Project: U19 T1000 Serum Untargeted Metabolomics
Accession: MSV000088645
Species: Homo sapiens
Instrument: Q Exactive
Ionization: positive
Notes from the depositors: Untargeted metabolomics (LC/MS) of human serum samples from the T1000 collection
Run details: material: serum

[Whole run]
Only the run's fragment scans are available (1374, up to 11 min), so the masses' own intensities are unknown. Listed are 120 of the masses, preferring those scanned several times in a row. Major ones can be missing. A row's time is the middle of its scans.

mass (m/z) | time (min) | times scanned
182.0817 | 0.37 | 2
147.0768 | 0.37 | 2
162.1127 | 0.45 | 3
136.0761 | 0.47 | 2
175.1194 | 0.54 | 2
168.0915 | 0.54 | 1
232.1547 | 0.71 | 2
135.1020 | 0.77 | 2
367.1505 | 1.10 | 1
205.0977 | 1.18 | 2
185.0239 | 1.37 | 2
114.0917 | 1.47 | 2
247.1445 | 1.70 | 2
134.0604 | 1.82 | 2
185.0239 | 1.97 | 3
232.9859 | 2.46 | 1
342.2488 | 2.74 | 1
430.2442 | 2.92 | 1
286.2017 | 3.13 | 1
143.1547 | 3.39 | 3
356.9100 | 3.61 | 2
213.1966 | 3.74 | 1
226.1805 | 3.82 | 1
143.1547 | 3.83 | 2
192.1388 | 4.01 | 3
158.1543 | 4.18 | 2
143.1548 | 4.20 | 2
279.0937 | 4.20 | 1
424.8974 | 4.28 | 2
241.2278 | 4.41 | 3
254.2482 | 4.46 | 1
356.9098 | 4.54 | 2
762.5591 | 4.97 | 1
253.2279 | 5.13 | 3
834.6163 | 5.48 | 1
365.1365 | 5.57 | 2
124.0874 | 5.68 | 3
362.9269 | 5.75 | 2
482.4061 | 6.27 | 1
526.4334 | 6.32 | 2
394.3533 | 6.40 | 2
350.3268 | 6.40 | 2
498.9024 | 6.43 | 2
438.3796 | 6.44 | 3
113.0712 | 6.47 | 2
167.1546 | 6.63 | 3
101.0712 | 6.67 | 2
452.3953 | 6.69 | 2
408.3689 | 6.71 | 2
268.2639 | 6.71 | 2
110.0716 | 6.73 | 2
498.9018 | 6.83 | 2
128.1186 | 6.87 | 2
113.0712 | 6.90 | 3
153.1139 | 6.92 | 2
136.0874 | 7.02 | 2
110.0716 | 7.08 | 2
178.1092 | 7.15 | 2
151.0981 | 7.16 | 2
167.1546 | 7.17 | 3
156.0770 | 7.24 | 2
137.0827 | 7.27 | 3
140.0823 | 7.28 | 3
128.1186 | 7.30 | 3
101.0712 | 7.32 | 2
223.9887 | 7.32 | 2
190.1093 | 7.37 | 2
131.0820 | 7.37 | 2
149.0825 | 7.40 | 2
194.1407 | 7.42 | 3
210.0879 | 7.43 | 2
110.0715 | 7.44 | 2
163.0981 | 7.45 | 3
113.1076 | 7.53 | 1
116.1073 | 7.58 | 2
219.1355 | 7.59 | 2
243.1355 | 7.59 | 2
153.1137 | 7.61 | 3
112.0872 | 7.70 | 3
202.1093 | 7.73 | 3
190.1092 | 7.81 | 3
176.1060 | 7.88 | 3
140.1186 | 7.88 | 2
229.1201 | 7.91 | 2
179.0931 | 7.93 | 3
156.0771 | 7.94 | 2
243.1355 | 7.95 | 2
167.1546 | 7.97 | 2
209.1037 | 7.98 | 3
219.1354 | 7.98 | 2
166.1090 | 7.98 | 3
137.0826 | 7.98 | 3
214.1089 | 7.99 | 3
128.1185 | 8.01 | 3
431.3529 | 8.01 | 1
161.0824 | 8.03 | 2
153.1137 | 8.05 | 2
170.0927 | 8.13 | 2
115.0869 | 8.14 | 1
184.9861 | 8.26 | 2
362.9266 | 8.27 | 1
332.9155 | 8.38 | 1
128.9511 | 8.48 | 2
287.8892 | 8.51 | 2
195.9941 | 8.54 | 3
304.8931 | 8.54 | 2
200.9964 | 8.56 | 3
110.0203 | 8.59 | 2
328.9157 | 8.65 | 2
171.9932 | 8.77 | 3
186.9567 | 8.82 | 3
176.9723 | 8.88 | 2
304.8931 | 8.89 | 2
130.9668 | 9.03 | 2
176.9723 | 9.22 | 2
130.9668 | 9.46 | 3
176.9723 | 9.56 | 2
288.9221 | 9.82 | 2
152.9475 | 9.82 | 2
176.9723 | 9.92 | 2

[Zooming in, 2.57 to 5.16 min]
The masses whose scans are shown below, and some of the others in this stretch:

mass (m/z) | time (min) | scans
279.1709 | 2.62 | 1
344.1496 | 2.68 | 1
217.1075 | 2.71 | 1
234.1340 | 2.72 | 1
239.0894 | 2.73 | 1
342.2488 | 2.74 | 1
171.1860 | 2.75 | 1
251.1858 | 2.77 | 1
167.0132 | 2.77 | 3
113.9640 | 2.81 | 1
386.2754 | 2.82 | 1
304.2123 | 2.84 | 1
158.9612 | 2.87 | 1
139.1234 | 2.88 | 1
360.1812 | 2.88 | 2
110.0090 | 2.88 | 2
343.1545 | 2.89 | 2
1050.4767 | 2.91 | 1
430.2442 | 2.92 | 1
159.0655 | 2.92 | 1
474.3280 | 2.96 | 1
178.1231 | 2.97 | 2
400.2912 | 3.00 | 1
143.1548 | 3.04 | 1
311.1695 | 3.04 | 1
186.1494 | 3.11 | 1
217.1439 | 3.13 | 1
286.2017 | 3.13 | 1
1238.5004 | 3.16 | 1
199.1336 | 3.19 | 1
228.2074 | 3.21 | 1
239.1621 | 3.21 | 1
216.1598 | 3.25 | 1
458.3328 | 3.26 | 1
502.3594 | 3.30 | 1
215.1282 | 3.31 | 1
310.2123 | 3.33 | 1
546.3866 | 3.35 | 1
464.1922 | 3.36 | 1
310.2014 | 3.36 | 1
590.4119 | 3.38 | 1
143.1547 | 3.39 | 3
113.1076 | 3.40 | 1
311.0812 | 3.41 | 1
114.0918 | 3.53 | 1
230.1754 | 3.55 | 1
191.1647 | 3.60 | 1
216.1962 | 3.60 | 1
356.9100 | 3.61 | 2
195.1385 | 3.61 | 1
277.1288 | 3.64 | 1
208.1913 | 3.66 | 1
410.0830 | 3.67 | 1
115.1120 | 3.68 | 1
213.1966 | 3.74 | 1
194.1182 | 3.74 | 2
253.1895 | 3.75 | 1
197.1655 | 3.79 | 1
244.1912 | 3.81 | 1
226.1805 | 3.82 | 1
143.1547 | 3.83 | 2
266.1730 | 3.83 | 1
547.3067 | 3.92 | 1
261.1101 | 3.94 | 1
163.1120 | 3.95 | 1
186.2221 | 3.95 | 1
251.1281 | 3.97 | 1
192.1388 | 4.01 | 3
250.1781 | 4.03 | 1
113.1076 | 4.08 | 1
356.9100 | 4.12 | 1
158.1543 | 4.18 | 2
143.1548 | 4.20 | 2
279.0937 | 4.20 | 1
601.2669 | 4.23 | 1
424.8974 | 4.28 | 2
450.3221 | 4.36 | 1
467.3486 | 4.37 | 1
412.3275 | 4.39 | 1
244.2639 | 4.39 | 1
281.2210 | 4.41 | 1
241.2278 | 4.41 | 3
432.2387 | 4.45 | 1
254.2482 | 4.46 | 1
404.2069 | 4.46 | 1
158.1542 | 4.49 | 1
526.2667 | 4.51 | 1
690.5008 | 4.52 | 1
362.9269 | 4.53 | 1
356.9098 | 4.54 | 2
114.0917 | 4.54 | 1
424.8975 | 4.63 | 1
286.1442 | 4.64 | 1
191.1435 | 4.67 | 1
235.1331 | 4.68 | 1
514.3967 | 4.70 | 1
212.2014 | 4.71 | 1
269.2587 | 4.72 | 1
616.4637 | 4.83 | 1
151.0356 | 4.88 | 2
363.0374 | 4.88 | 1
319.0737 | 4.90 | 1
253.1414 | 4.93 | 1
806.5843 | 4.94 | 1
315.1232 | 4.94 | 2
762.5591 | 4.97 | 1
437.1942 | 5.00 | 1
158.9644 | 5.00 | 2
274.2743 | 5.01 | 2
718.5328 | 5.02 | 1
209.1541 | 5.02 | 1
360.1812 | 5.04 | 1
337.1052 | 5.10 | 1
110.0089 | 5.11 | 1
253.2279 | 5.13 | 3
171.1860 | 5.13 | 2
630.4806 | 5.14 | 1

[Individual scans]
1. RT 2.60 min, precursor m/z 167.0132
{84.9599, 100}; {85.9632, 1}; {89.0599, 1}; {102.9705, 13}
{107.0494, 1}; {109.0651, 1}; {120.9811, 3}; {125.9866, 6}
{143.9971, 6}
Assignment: Reads as inorganic or metal-containing ion. Estimated probability 0.80.

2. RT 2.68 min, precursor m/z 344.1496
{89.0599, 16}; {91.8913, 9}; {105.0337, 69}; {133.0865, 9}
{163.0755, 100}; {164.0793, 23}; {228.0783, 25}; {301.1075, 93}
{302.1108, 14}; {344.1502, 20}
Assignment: Ion formula probably C19H22NO5+. Estimated probability 0.86.
Fragment ions:
- 344.1502: precursor
- 301.1075: C17H17O5+ (loss of C2H5N)
- 228.0783: C14H12O3+•
- 163.0755: C10H11O2+ (loss of C9H11NO3)
- 105.0337: C7H5O+

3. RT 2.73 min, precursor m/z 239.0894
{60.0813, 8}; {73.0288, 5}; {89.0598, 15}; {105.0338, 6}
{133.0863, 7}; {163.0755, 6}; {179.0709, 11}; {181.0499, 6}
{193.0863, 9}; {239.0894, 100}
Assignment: [M+Na]+ of C10H16O5; best candidate, uncertain: Lactone G (AA-DEG), O=C1CCCCC(=O)OCCOCCO1. Another ion of the same compound would help confirm this. Estimated probability 0.58.
Fragment ions:
- 239.0894: precursor
- 179.0709: C10H11O3+
- 163.0755: C10H11O2+
- 133.0863: C6H13O3+ (loss of C4H3NaO2)
- 105.0338: C7H5O+
- 89.0598: C4H9O2+ (loss of C6H7NaO3)
- 73.0288: C3H5O2+ (loss of C7H11NaO3)

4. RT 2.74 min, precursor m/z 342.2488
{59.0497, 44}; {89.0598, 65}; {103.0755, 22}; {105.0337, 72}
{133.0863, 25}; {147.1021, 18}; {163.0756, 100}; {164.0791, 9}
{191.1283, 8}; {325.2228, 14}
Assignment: Ion C15H36NO7+, likely [M+NH4]+ of C15H32O7; structure open. Estimated probability 0.86.
Fragment ions:
- 325.2228: C15H33O7+ (loss of NH3)
- 163.0756: C10H11O2+
- 147.1021: C7H15O3+
- 133.0863: C6H13O3+
- 105.0337: C7H5O+
- 103.0755: C5H11O2+
- 89.0598: C4H9O2+
- 59.0497: C3H7O+
Structure candidates for C15H32O7 [M+NH4]+, most likely first:
- CCOCCOCCOCCOCCOCCOCCOC, p=0.27
- none of these, p=0.73

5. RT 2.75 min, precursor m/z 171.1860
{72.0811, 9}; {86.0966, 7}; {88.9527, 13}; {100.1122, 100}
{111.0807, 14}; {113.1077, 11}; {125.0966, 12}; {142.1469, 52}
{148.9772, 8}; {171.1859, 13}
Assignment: Ion C10H23N2+, likely [M+H]+ of C10H22N2; structure open. Estimated probability 0.75.
Fragment ions:
- 171.1859: precursor
- 113.1077: C6H13N2+ (loss of C4H10)
- 100.1122: C6H14N+ (loss of C4H9N)
- 86.0966: C5H12N+ (loss of C5H11N)
- 72.0811: C4H10N+ (loss of C6H13N)

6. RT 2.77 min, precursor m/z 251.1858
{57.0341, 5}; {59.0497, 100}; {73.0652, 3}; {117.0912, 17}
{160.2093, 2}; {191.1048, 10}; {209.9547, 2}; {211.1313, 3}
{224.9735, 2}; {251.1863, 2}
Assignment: [M+H]+ of C12H26O5; best candidate, uncertain: Tetrapropylene glycol, CC(O)COC(C)COC(C)COC(C)CO. Estimated probability 0.52. Likely class: Organooxygen compounds.
Fragment ions:
- 251.1863: precursor
- 117.0912: C6H13O2+ (loss of C6H14O3)
- 59.0497: C3H7O+ (loss of C9H20O4)
- 57.0341: C3H5O+
Structure candidates for C12H26O5 [M+H]+, most likely first:
- Tetrapropylene glycol, CC(O)COC(C)COC(C)COC(C)CO, p=0.52
- CC(O)COC(C)COCC(C)OCC(C)O, p=0.05
- 1-[2-[2-(2-hydroxypropoxy)propoxy]propoxy]propan-2-ol, CC(O)COCC(C)OCC(C)OCC(C)O, p=0.05
- CC(O)COCC(C)OC(C)COCC(C)O, p=0.05
- none of these, p=0.33

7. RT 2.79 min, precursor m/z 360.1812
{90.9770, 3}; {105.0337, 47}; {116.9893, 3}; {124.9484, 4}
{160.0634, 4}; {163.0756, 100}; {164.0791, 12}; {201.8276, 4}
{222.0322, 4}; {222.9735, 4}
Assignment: Ion formula probably C20H26NO5+. This scan alone may not settle the call. Estimated probability 0.88.
Fragment ions:
- 163.0756: C10H11O2+ (loss of C10H15NO3)
- 105.0337: C7H5O+

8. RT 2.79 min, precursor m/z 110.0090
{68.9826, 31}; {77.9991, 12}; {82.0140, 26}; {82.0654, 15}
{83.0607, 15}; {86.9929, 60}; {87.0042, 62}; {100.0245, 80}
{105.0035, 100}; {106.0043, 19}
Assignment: Probably not a sample metabolite as such: magnesium adduct ion, MgC3H4NO2+. Estimated probability 0.96.

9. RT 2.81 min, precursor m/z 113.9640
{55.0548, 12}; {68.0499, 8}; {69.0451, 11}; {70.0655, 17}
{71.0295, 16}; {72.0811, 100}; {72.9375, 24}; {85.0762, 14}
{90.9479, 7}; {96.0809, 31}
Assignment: Formula: undetermined. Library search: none.

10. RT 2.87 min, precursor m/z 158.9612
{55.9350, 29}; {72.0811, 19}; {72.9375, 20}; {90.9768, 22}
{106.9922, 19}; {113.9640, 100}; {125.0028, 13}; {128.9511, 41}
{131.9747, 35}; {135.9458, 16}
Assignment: Reads as inorganic or metal-containing ion. Estimated probability 0.80.

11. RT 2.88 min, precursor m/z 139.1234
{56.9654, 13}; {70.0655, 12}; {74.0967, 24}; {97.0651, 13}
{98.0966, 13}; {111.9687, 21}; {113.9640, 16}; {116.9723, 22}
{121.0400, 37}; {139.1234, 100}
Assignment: Ion formula probably C8H15N2+. This spectrum alone may not be enough to confirm it.

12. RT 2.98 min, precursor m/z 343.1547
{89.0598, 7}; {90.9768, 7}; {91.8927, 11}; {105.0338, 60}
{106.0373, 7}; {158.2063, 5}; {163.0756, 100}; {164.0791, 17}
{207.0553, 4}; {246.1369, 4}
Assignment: Composition C20H23O5+; not identified further. Another ion of the same compound would help confirm this. Estimated probability 0.93.
Fragment ions:
- 163.0756: C10H11O2+ (loss of C10H12O3)
- 105.0338: C7H5O+

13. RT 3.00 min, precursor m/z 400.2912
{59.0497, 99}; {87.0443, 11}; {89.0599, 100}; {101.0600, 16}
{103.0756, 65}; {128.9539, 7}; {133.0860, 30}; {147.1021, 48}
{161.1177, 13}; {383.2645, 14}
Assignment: Ion C18H42NO8+, likely [M+NH4]+ of C18H38O8; structure open. Estimated probability 0.99.
Fragment ions:
- 383.2645: C18H39O8+ (loss of NH3)
- 161.1177: C8H17O3+
- 147.1021: C7H15O3+
- 133.0860: C6H13O3+
- 103.0756: C5H11O2+
- 101.0600: C5H9O2+
- 89.0599: C4H9O2+
- 87.0443: C4H7O2+
- 59.0497: C3H7O+

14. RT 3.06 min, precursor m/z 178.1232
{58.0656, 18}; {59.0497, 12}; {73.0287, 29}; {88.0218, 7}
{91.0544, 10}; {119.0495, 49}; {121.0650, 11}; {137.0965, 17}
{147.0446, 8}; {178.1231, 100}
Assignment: Composition C11H16NO+; not identified further. Estimated probability 1.00.
Fragment ions:
- 178.1231: precursor
- 137.0965: C9H13O+ (loss of C2H3N)
- 121.0650: C8H9O+ (loss of C3H7N)
- 119.0495: C8H7O+ (loss of C3H9N)
- 91.0544: C7H7+ (loss of C4H9NO)
- 59.0497: C3H7O+ (loss of C8H9N)
- 58.0656: C3H8N+ (loss of C8H8O)
Structure candidates for C11H16NO [M]+, most likely first:
- trimethyl(phenacyl)azanium, C[N+](C)(C)CC(=O)c1ccccc1, p=0.21
- (2-formylphenyl)methyl-trimethylazanium, C[N+](C)(C)Cc1ccccc1C=O, p=0.14
- (3-formylphenyl)methyl-trimethylazanium, C[N+](C)(C)Cc1cccc(C=O)c1, p=0.10
- (4-formylphenyl)methyl-trimethylazanium, C[N+](C)(C)Cc1ccc(C=O)cc1, p=0.03
- none of these, p=0.52

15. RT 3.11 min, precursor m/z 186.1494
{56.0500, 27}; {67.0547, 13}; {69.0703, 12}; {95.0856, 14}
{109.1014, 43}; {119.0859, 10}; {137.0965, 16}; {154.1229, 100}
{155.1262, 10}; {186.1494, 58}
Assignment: Ion C10H20NO2+, likely [M+H]+ of C10H19NO2; structure open. Estimated probability 0.90.
Fragment ions:
- 186.1494: precursor
- 154.1229: C9H16NO+ (loss of CH4O)
- 137.0965: C9H13O+
- 119.0859: C9H11+
- 109.1014: C8H13+ (loss of C2H7NO2)
- 95.0856: C7H11+ (loss of C3H9NO2)
- 69.0703: C5H9+ (loss of C5H11NO2)
- 67.0547: C5H7+ (loss of C5H13NO2)
- 56.0500: C3H6N+ (loss of C7H14O2)
Structure candidates for C10H19NO2 [M+H]+, most likely first:
- methyl 2-[1-(aminomethyl)cyclohexyl]acetate, COC(=O)CC1(CN)CCCCC1, p=0.23
- none of these, p=0.77

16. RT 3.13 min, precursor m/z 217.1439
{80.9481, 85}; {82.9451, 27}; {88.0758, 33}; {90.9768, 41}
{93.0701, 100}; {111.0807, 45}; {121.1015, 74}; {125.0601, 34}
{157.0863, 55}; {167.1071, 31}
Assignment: Ion C11H21O4+, likely [M+H]+ of C11H20O4; structure open. Estimated probability 0.97.
Fragment ions:
- 167.1071: C10H15O2+
- 157.0863: C8H13O3+ (loss of C3H8O)
- 121.1015: C9H13+
- 111.0807: C7H11O+ (loss of C4H10O3)
- 93.0701: C7H9+
Structure candidates for C11H20O4 [M+H]+, most likely first:
- COC(=O)C(C)C1CCC(CC(C)O)O1, p=0.29
- COC(=O)C(C)C1CCC(C(C)CO)O1, p=0.05
- methyl 2-(4-hydroxy-2,6-dimethyloxan-4-yl)propanoate, COC(=O)C(C)C1(O)CC(C)OC(C)C1, p=0.05
- methyl 4-hydroxy-2-methyl-4-(5-methyloxolan-2-yl)butanoate, COC(=O)C(C)CC(O)C1CCC(C)O1, p=0.03
- COC(=O)C(C)C1CCC(C)C(CO)O1, p=0.03
- none of these, p=0.55

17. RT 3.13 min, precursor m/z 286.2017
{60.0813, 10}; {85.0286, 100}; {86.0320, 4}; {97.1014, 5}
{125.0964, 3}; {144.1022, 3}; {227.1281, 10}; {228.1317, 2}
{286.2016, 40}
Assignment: Composition C15H28NO4+; not identified further. Estimated probability 1.00.
Fragment ions:
- 286.2016: precursor
- 227.1281: C12H19O4+ (loss of C3H9N)
- 97.1014: C7H13+ (loss of C8H15NO4)
- 85.0286: C4H5O2+
- 60.0813: C3H10N+

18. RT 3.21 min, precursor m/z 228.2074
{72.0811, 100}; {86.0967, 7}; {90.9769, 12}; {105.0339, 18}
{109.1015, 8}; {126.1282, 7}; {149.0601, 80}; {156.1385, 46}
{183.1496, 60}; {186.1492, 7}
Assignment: Composition C12H26N3O+; not identified further. Estimated probability 0.92.
Fragment ions:
- 183.1496: C10H19N2O+ (loss of C2H7N)
- 156.1385: C9H18NO+ (loss of C3H8N2)
- 126.1282: C8H16N+ (loss of C4H10N2O)
- 109.1015: C8H13+ (loss of C4H13N3O)
- 105.0339: C7H5O+
- 86.0967: C5H12N+ (loss of C7H14N2O)
- 72.0811: C4H10N+ (loss of C8H16N2O)

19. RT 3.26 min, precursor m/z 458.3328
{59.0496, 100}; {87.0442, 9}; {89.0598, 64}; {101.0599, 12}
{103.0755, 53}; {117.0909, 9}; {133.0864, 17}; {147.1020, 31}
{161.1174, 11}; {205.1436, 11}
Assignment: Ion C21H48NO9+, likely [M+NH4]+ of C21H44O9; structure open. Estimated probability 0.96. Likely class: Organooxygen compounds.
Fragment ions:
- 205.1436: C10H21O4+
- 161.1174: C8H17O3+
- 147.1020: C7H15O3+
- 133.0864: C6H13O3+
- 117.0909: C6H13O2+
- 103.0755: C5H11O2+
- 101.0599: C5H9O2+
- 89.0598: C4H9O2+
- 87.0442: C4H7O2+
- 59.0496: C3H7O+
Structure candidates for C21H44O9 [M+NH4]+, most likely first:
- CCCCOCCOCCOCCOCCOCCOCCOCCOCCOC, p=0.17
- none of these, p=0.83

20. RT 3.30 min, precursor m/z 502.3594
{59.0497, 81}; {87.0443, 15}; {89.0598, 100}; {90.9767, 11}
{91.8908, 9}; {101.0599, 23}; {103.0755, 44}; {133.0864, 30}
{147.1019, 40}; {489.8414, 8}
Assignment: Ion C23H52NO10+, likely [M+NH4]+ of C23H48O10; structure open. Estimated probability 0.92.
Fragment ions:
- 147.1019: C7H15O3+
- 133.0864: C6H13O3+
- 103.0755: C5H11O2+
- 101.0599: C5H9O2+
- 89.0598: C4H9O2+
- 87.0443: C4H7O2+
- 59.0497: C3H7O+
Structure candidates for C23H48O10 [M+NH4]+, most likely first:
- CCCCOCCOCCOCCOCCOCCOCCOCCOCCOCCOC, p=0.45
- CCCCCOCCOCCOCCOCCOCCOCCOCCOCCOCCO, p=0.03
- none of these, p=0.52

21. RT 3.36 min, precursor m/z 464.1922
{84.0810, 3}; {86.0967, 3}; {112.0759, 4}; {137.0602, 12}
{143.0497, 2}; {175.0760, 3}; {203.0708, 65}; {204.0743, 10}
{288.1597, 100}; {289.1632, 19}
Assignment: Ion C23H30NO9+, likely [M+H]+ of C23H29NO9; structure open. Estimated probability 0.98.
Fragment ions:
- 288.1597: C17H22NO3+ (loss of C6H8O6)
- 203.0708: C12H11O3+
- 137.0602: C8H9O2+
Structure candidates for C23H29NO9 [M+H]+, most likely first:
- COc1cc(C=CC=CC(=O)N2CCCCC2)ccc1OC1OC(C(=O)O)C(O)C(O)C1O (in silico), p=0.21
- COc1ccc(C=CC=CC(=O)N2CCCCC2)cc1OC1OC(C(=O)O)C(O)C(O)C1O (in silico), p=0.03
- none of these, p=0.76

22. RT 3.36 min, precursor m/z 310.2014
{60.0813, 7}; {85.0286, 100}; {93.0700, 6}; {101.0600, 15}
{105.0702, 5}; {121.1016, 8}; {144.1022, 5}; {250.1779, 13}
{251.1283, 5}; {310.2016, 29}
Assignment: [M+H]+ of CAR 10:3, C17H27NO4 (rule-based lipid annotation).
Fragment ions:
- 310.2016: precursor
- 251.1283: C14H19O4+ (loss of C3H9N)
- 144.1022: C7H14NO2+ (loss of C10H14O2)
- 121.1016: C9H13+ (loss of C8H15NO4)
- 105.0702: C8H9+
- 101.0600: C5H9O2+
- 93.0700: C7H9+
- 85.0286: C4H5O2+
- 60.0813: C3H10N+

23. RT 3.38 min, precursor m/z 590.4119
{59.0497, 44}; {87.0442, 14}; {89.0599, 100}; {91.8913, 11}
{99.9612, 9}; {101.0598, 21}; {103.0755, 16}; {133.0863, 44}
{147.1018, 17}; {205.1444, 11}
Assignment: Ion C27H60NO12+, likely [M+NH4]+ of C27H56O12; structure open. Estimated probability 0.94. Likely class: Organooxygen compounds.
Fragment ions:
- 205.1444: C10H21O4+
- 147.1018: C7H15O3+
- 133.0863: C6H13O3+
- 103.0755: C5H11O2+
- 101.0598: C5H9O2+
- 89.0599: C4H9O2+
- 87.0442: C4H7O2+
- 59.0497: C3H7O+

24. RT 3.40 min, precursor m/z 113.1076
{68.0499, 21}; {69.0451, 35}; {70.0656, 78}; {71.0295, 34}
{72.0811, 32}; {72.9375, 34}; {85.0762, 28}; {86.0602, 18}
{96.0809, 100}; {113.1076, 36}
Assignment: Composition C6H13N2+; not identified further. Estimated probability 1.00.
Fragment ions:
- 113.1076: precursor
- 96.0809: C6H10N+ (loss of NH3)
- 85.0762: C4H9N2+ (loss of C2H4)
- 72.0811: C4H10N+ (loss of C2H3N)
- 70.0656: C4H8N+ (loss of C2H5N)
- 69.0451: C3H5N2+ (loss of C3H8)
- 68.0499: C4H6N+ (loss of C2H7N)

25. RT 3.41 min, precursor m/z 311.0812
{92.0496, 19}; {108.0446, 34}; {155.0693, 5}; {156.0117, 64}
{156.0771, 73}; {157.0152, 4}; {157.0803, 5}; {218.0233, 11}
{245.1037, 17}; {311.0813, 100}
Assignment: Level 2: Sulfadimethoxine | C12H14N4O4S | [M+H]+ | COc1cc(NS(=O)(=O)c2ccc(N)cc2)nc(OC)n1 Alternative with the same formula: Sulfadoxine (COc1ncnc(NS(=O)(=O)c2ccc(N)cc2)c1OC).
Fragment ions:
- 311.0813: precursor
- 245.1037: C12H13N4O2+ (loss of H2O2S)
- 218.0233: C6H8N3O4S+ (loss of C6H7N)
- 156.0771: C6H10N3O2+ (loss of C6H5NO2S)
- 156.0117: C6H6NO2S+ (loss of C6H9N3O2)
- 108.0446: C6H6NO+
- 92.0496: C6H6N+

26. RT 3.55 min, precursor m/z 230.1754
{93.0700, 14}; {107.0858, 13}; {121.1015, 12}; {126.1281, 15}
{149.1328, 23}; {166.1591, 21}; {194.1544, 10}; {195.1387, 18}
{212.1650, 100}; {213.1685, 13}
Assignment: Ion C12H24NO3+, likely [M+H]+ of C12H23NO3; structure open. Estimated probability 0.93.
Fragment ions:
- 212.1650: C12H22NO2+ (loss of H2O)
- 195.1387: C12H19O2+ (loss of H2O + NH3)
- 194.1544: C12H20NO+ (loss of 2 H2O)
- 166.1591: C11H20N+ (loss of CH2O2 + H2O)
- 149.1328: C11H17+
- 126.1281: C8H16N+ (loss of C4H8O3)
- 121.1015: C9H13+
- 107.0858: C8H11+
- 93.0700: C7H9+
Structure candidates for C12H23NO3 [M+H]+, most likely first:
- 12-amino-12-oxododecanoic acid, NC(=O)CCCCCCCCCCC(=O)O (in silico), p=0.21
- none of these, p=0.79

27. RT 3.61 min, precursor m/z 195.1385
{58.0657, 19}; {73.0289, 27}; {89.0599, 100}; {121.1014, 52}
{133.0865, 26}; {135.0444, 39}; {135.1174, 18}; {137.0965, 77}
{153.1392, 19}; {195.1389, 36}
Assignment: Composition C12H19O2+; not identified further. Estimated probability 1.00.
Fragment ions:
- 195.1389: precursor
- 137.0965: C9H13O+ (loss of C3H6O)
- 135.1174: C10H15+ (loss of C2H4O2)
- 121.1014: C9H13+ (loss of C3H6O2)
- 73.0289: C3H5O2+ (loss of C9H14)

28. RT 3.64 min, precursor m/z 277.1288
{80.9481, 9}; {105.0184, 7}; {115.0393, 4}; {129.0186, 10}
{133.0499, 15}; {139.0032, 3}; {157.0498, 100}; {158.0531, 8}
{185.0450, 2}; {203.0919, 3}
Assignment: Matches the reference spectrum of Triethyl citrate. Formula C12H20O7, ion [M+H]+, structure CCOC(=O)CC(O)(CC(=O)OCC)C(=O)OCC.
Fragment ions:
- 203.0919: C9H15O5+ (loss of C3H6O2)
- 157.0498: C7H9O4+ (loss of C5H12O3)
- 133.0499: C5H9O4+ (loss of C7H12O3)
- 129.0186: C5H5O4+ (loss of C7H16O3)
- 115.0393: C5H7O3+ (loss of C7H14O4)
- 105.0184: C3H5O4+ (loss of C9H16O3)

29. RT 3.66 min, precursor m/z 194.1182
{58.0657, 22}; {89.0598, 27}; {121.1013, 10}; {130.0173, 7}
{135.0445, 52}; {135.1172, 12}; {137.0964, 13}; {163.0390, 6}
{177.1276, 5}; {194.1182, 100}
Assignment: Composition C11H16NO2+; not identified further. Estimated probability 0.99.
Fragment ions:
- 194.1182: precursor
- 137.0964: C9H13O+ (loss of C2H3NO)
- 135.1172: C10H15+ (loss of CHNO2)
- 135.0445: C8H7O2+ (loss of C3H9N)
- 121.1013: C9H13+ (loss of C2H3NO2)
- 58.0657: C3H8N+ (loss of C8H8O2)
Structure candidates, most likely first:
- (3-carboxyphenyl)methyl-trimethylazanium, C[N+](C)(C)Cc1cccc(C(=O)O)c1 as [M]+, p=0.22
- (4-carboxyphenyl)methyl-trimethylazanium, C[N+](C)(C)Cc1ccc(C(=O)O)cc1 as [M]+, p=0.17
- 1,3-Benzodioxolylbutanamine, CCC(N)Cc1ccc2c(c1)OCO2 as [M+H]+, p=0.11
- C[N+](C)(C)CC(=O)c1ccc(O)cc1 as [M]+ (in silico), p=0.03
- none of these, p=0.47

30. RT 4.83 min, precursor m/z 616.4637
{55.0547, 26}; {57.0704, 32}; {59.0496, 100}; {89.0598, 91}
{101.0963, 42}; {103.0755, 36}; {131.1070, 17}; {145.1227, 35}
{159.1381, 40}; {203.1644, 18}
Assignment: [M+NH4]+ of C30H62O11; a weak lead is CCCCCCCCCCOCCOCCOCCOCCOCCOCCOCCOCCOCCOCCO or something close to it. Estimated probability 0.51. Likely class: Organooxygen compounds.
Fragment ions:
- 203.1644: C11H23O3+
- 159.1381: C9H19O2+
- 145.1227: C8H17O2+
- 131.1070: C7H15O2+
- 103.0755: C5H11O2+
- 101.0963: C6H13O+
- 89.0598: C4H9O2+
- 59.0496: C3H7O+
- 57.0704: C4H9+
- 55.0547: C4H7+

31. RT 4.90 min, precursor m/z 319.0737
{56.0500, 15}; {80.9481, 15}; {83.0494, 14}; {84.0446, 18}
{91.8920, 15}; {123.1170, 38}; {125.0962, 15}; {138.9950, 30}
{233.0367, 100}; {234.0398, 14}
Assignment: [M+H]+ of C17H15ClO4; best candidate, uncertain: Fenofibric acid, CC(C)(Oc1ccc(C(=O)c2ccc(Cl)cc2)cc1)C(=O)O. Estimated probability 0.58.
Fragment ions:
- 233.0367: C13H10ClO2+ (loss of C4H6O2)
- 138.9950: C7H4ClO+ (loss of C10H12O3)
- 83.0494: C5H7O+
Structure candidates for C17H15ClO4 [M+H]+, most likely first:
- Fenofibric acid, CC(C)(Oc1ccc(C(=O)c2ccc(Cl)cc2)cc1)C(=O)O, p=0.58
- none of these, p=0.42

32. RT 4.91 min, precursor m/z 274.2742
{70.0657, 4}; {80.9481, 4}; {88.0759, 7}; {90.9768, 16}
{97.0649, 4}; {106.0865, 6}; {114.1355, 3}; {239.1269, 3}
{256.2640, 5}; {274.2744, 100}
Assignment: Ion formula probably C16H36NO2+.

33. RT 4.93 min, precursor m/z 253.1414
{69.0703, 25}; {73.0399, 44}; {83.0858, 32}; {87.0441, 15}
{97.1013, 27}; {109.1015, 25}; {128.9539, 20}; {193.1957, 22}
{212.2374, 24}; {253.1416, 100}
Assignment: Ion C12H22NaO4+, likely [M+Na]+ of C12H22O4; structure open. This scan alone may not settle the call. Estimated probability 0.71.
Fragment ions:
- 253.1416: precursor
- 109.1015: C8H13+ (loss of C4H9NaO4)
- 97.1013: C7H13+ (loss of C5H9NaO4)
- 87.0441: C4H7O2+ (loss of C8H15NaO2)
- 83.0858: C6H11+ (loss of C6H11NaO4)
- 69.0703: C5H9+ (loss of C7H13NaO4)

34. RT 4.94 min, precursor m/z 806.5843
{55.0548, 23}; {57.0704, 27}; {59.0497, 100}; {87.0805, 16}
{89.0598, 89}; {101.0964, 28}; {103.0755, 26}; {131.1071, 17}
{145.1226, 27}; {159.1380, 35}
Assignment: Ion C39H84NO15+, likely [M+NH4]+ of C39H80O15; structure open. Estimated probability 0.77. Likely class: Organooxygen compounds.
Fragment ions:
- 159.1380: C9H19O2+
- 145.1226: C8H17O2+
- 131.1071: C7H15O2+
- 103.0755: C5H11O2+
- 101.0964: C6H13O+
- 89.0598: C4H9O2+
- 87.0805: C5H11O+
- 59.0497: C3H7O+
- 57.0704: C4H9+
- 55.0548: C4H7+

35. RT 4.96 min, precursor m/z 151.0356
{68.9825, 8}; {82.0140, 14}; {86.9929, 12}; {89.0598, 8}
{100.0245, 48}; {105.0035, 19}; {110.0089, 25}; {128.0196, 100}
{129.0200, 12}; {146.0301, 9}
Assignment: Probably not a sample metabolite as such: magnesium adduct ion, MgC5H7N2O2+. Estimated probability 0.79.

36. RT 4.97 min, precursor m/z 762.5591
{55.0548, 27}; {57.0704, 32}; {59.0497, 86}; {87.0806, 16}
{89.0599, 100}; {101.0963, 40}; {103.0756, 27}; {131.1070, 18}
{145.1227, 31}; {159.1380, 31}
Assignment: Ion formula probably C37H80NO14+. Estimated probability 0.84.
Fragment ions:
- 159.1380: C9H19O2+
- 145.1227: C8H17O2+
- 131.1070: C7H15O2+
- 103.0756: C5H11O2+
- 101.0963: C6H13O+
- 89.0599: C4H9O2+
- 87.0806: C5H11O+
- 59.0497: C3H7O+
- 57.0704: C4H9+
- 55.0548: C4H7+

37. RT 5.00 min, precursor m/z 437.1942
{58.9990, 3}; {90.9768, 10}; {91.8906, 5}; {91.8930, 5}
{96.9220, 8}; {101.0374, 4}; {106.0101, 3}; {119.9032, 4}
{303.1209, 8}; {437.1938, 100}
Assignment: Ion formula probably C24H30NaO6+. This scan alone may not settle the call.

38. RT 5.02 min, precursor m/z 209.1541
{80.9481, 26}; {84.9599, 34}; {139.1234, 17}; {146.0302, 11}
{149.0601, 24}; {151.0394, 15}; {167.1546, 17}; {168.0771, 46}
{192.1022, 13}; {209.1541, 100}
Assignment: Ion formula probably C13H21O2+. This spectrum alone may not be enough to confirm it. Some main peaks are unassigned, so the spectrum may be mixed.

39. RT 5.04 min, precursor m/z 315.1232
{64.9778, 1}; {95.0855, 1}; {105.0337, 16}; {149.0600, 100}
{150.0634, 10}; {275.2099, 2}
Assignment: [M+H]+ of C18H18O5; best candidate, uncertain: Diethylene glycol dibenzoate, O=C(OCCOCCOC(=O)c1ccccc1)c1ccccc1. Estimated probability 0.68.
Fragment ions:
- 149.0600: C9H9O2+ (loss of C9H10O3)
- 105.0337: C7H5O+
Structure candidates for C18H18O5 [M+H]+, most likely first:
- Diethylene glycol dibenzoate, O=C(OCCOCCOC(=O)c1ccccc1)c1ccccc1, p=0.68
- none of these, p=0.32

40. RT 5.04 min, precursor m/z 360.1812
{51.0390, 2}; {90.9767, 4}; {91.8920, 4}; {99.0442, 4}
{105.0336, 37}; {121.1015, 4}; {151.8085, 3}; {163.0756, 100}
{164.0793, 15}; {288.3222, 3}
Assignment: [M+NH4]+ of C20H22O5; best candidate, uncertain: Di(propylene glycol) dibenzoate, CC(COCC(C)OC(=O)c1ccccc1)OC(=O)c1ccccc1. Estimated probability 0.54.
Fragment ions:
- 163.0756: C10H11O2+ (loss of C10H15NO3)
- 105.0336: C7H5O+
Structure candidates for C20H22O5 [M+NH4]+, most likely first:
- Di(propylene glycol) dibenzoate, CC(COCC(C)OC(=O)c1ccccc1)OC(=O)c1ccccc1, p=0.54
- 2-(2-benzoyloxypropoxy)propyl benzoate, CC(COC(=O)c1ccccc1)OCC(C)OC(=O)c1ccccc1, p=0.14
- 2-(1-benzoyloxypropan-2-yloxy)propyl benzoate, CC(COC(=O)c1ccccc1)OC(C)COC(=O)c1ccccc1, p=0.06
- 3-(3-benzoyloxypropoxy)propyl benzoate, O=C(OCCCOCCCOC(=O)c1ccccc1)c1ccccc1, p=0.04
- none of these, p=0.22

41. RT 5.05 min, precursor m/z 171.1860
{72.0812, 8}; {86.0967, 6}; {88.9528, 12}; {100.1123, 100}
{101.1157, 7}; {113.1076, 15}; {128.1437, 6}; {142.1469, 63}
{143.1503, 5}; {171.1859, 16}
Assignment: Ion C10H23N2+, likely [M+H]+ of C10H22N2; structure open. Estimated probability 0.88.
Fragment ions:
- 171.1859: precursor
- 128.1437: C8H18N+ (loss of C2H5N)
- 113.1076: C6H13N2+ (loss of C4H10)
- 100.1123: C6H14N+ (loss of C4H9N)
- 86.0967: C5H12N+ (loss of C5H11N)
- 72.0812: C4H10N+ (loss of C6H13N)
Structure candidates for C10H22N2 [M+H]+, most likely first:
- N,N,N',N'-tetraethylethene-1,2-diamine, CCN(C=CN(CC)CC)CC, p=0.17
- none of these, p=0.83

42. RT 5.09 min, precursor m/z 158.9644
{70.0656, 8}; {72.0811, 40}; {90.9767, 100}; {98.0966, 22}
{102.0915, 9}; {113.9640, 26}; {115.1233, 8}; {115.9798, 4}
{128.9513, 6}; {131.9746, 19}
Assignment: Reads as salt cluster ion. This scan alone may not settle the call. Estimated probability 0.78.

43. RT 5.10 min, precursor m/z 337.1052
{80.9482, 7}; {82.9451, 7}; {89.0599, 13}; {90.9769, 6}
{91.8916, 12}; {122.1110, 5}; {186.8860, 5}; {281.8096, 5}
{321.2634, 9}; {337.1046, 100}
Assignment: Ion formula probably C18H18NaO5+. Another ion of the same compound would help confirm this.

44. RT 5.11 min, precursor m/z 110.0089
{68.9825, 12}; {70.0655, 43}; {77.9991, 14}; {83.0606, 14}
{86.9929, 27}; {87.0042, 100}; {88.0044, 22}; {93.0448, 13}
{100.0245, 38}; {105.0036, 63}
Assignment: Probably not a sample metabolite as such: magnesium adduct ion, MgC3H4NO2+. Estimated probability 0.78.

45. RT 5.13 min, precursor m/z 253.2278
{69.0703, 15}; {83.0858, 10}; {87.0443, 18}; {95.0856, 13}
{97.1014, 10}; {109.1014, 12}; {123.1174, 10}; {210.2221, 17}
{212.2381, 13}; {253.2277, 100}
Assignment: Ion formula probably C15H29N2O+. This scan alone may not settle the call. Estimated probability 0.78.
Fragment ions:
- 253.2277: precursor
- 210.2221: C14H28N+ (loss of HNCO)
- 123.1174: C9H15+ (loss of C6H14N2O)
- 109.1014: C8H13+ (loss of C7H16N2O)
- 97.1014: C7H13+ (loss of C8H16N2O)
- 95.0856: C7H11+ (loss of C8H18N2O)
- 83.0858: C6H11+ (loss of C9H18N2O)
- 69.0703: C5H9+ (loss of C10H20N2O)

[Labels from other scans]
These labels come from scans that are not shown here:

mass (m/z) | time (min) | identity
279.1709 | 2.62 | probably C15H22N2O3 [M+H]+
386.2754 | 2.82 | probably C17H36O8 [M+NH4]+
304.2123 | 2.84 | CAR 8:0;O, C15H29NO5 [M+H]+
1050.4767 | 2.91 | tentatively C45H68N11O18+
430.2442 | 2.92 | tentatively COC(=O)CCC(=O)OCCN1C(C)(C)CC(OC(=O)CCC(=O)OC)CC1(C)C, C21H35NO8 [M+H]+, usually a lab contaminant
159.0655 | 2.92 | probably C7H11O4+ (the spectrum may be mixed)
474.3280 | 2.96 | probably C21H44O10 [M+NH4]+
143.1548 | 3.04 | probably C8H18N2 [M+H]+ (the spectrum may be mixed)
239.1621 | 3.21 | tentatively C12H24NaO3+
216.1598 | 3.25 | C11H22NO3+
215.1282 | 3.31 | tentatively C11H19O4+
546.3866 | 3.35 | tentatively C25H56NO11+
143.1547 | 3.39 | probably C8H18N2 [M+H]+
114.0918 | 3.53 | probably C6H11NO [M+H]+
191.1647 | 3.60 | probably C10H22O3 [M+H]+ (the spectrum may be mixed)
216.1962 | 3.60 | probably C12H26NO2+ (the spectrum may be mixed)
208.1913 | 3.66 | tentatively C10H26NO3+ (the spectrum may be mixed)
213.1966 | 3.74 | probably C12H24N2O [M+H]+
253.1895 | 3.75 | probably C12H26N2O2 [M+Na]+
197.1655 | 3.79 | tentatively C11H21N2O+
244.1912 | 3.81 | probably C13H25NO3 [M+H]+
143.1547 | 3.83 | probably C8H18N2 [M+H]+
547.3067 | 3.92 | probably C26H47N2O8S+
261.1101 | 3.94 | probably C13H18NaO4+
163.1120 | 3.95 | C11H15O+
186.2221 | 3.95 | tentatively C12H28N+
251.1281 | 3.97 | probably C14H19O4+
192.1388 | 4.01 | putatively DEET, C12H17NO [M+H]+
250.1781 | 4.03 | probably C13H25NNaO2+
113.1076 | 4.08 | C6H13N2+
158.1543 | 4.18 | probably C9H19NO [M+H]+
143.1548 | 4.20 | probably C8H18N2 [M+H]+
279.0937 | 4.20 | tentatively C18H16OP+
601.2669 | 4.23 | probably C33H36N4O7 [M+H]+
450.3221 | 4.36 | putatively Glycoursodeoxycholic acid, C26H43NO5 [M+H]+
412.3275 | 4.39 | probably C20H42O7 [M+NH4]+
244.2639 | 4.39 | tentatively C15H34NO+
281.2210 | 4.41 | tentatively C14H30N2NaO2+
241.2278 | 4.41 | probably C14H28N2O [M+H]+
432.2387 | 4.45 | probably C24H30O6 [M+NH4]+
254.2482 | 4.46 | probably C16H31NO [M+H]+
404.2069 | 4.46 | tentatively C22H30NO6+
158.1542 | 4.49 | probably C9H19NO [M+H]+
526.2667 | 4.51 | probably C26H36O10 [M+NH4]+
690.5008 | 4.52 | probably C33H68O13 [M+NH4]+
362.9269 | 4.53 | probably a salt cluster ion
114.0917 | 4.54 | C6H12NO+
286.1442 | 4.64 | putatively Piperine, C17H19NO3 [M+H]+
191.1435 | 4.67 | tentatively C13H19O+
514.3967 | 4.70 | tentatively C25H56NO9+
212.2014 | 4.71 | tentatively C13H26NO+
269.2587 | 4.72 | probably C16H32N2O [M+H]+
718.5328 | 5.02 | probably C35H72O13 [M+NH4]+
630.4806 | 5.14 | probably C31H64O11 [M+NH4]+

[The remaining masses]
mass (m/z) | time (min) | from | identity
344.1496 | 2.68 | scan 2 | tentatively C19H22NO5+
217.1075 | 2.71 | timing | probably [M+H]+ of the molecule that gives 239.0894 (tentatively Lactone G (AA-DEG)), usually a lab contaminant
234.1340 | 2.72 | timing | probably [M+NH4]+ of the molecule that gives 239.0894 (tentatively Lactone G (AA-DEG)), usually a lab contaminant
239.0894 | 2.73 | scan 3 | tentatively Lactone G (AA-DEG), C10H16O5 [M+Na]+, usually a lab contaminant
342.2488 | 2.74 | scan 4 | probably C15H32O7 [M+NH4]+
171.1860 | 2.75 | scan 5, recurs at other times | probably C10H22N2 [M+H]+ (perhaps background, or a peak's tail)
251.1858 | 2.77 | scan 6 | tentatively Tetrapropylene glycol, C12H26O5 [M+H]+, usually a lab contaminant
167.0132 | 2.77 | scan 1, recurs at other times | probably an inorganic or metal-containing ion (perhaps background, or a peak's tail)
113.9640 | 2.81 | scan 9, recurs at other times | not assigned (perhaps background, or a peak's tail)
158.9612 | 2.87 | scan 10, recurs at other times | probably an inorganic or metal-containing ion (perhaps background, or a peak's tail)
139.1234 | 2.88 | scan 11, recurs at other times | tentatively C8H15N2+ (perhaps background, or a peak's tail)
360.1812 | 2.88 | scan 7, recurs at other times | tentatively C20H26NO5+ (perhaps background, or a peak's tail)
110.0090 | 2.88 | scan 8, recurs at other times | probably a magnesium adduct ion (perhaps background, or a peak's tail)
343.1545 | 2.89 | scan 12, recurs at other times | probably C20H23O5+ (perhaps background, or a peak's tail)
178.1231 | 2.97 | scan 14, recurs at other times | C11H16NO+ (perhaps background, or a peak's tail)
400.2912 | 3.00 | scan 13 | probably C18H38O8 [M+NH4]+
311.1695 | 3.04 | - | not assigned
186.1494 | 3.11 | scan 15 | probably C10H19NO2 [M+H]+
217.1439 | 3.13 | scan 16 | probably C11H20O4 [M+H]+
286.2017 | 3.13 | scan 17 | C15H28NO4+
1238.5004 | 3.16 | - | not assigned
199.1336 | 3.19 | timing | probably [M+H-H2O]+ of the molecule that gives 217.1439 (C11H20O4)
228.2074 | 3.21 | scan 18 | C12H26N3O+
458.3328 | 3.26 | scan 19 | probably C21H44O9 [M+NH4]+
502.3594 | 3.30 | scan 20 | probably C23H48O10 [M+NH4]+
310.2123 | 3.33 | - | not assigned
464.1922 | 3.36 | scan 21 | probably C23H29NO9 [M+H]+
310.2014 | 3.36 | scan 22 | CAR 10:3, C17H27NO4 [M+H]+
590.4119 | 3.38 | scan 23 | probably C27H56O12 [M+NH4]+
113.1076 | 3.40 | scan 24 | C6H13N2+
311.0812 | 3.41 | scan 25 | putatively Sulfadimethoxine or an isomer, C12H14N4O4S [M+H]+, often an added standard
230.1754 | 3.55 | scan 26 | probably C12H23NO3 [M+H]+
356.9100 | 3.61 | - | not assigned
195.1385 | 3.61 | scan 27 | C12H19O2+
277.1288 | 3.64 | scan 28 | putatively Triethyl citrate, C12H20O7 [M+H]+, usually a lab contaminant
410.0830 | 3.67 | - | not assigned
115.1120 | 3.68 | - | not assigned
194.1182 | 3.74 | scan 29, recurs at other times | C11H16NO2+ (perhaps background, or a peak's tail)
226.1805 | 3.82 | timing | probably [M+H-H2O]+ of the molecule that gives 244.1912 (C13H25NO3)
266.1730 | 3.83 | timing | probably [M+Na]+ of the molecule that gives 244.1912 (C13H25NO3)
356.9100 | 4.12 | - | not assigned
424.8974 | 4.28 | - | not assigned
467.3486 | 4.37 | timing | probably [M+NH4]+ of the molecule that gives 450.3221 (putatively Glycoursodeoxycholic acid)
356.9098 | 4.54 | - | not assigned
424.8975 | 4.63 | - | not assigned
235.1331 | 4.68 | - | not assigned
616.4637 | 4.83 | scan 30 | tentatively CCCCCCCCCCOCCOCCOCCOCCOCCOCCOCCOCCOCCOCCO or an isomer, C30H62O11 [M+NH4]+, usually a lab contaminant
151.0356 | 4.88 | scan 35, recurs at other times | probably a magnesium adduct ion (perhaps background, or a peak's tail)
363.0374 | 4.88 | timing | probably [M+2Na-H]+ of the molecule that gives 319.0737 (tentatively Fenofibric acid)
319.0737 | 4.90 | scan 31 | tentatively Fenofibric acid, C17H15ClO4 [M+H]+
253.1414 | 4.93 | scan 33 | probably C12H22O4 [M+Na]+
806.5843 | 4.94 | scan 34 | probably C39H80O15 [M+NH4]+
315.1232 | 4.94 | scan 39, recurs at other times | tentatively Diethylene glycol dibenzoate, C18H18O5 [M+H]+, usually a lab contaminant (perhaps background, or a peak's tail)
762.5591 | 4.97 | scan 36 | tentatively C37H80NO14+
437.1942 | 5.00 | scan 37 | tentatively C24H30NaO6+
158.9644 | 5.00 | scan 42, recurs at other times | probably a salt cluster ion (perhaps background, or a peak's tail)
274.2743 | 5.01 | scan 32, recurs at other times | tentatively C16H36NO2+ (perhaps background, or a peak's tail)
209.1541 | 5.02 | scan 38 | tentatively C13H21O2+ (the spectrum may be mixed)
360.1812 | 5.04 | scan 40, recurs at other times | tentatively Di(propylene glycol) dibenzoate, C20H22O5 [M+NH4]+, usually a lab contaminant (perhaps background, or a peak's tail)
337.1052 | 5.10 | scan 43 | tentatively C18H18NaO5+
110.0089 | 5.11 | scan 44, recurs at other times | probably a magnesium adduct ion (perhaps background, or a peak's tail)
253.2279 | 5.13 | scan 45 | tentatively C15H29N2O+
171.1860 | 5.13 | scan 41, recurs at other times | probably C10H22N2 [M+H]+ (perhaps background, or a peak's tail)

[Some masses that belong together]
- At 2.73 min, 3 masses probably come from one molecule, tentatively Lactone G (AA-DEG) (C10H16O5), usually a lab contaminant: 239.0894 [M+Na]+, 217.1075 [M+H]+ and 234.1340 [M+NH4]+.
- At 3.13 min, 2 masses probably come from one molecule, C11H20O4: 217.1439 [M+H]+ and 199.1336 [M+H-H2O]+.
- At 3.81 min, 3 masses probably come from one molecule, C13H25NO3: 244.1912 [M+H]+, 266.1730 [M+Na]+ and 226.1805 [M+H-H2O]+.
- At 4.36 min, 2 masses probably come from one molecule, putatively Glycoursodeoxycholic acid (C26H43NO5): 450.3221 [M+H]+ and 467.3486 [M+NH4]+.
- At 4.90 min, 2 masses probably come from one molecule, tentatively Fenofibric acid (C17H15ClO4): 319.0737 [M+H]+ and 363.0374 [M+2Na-H]+.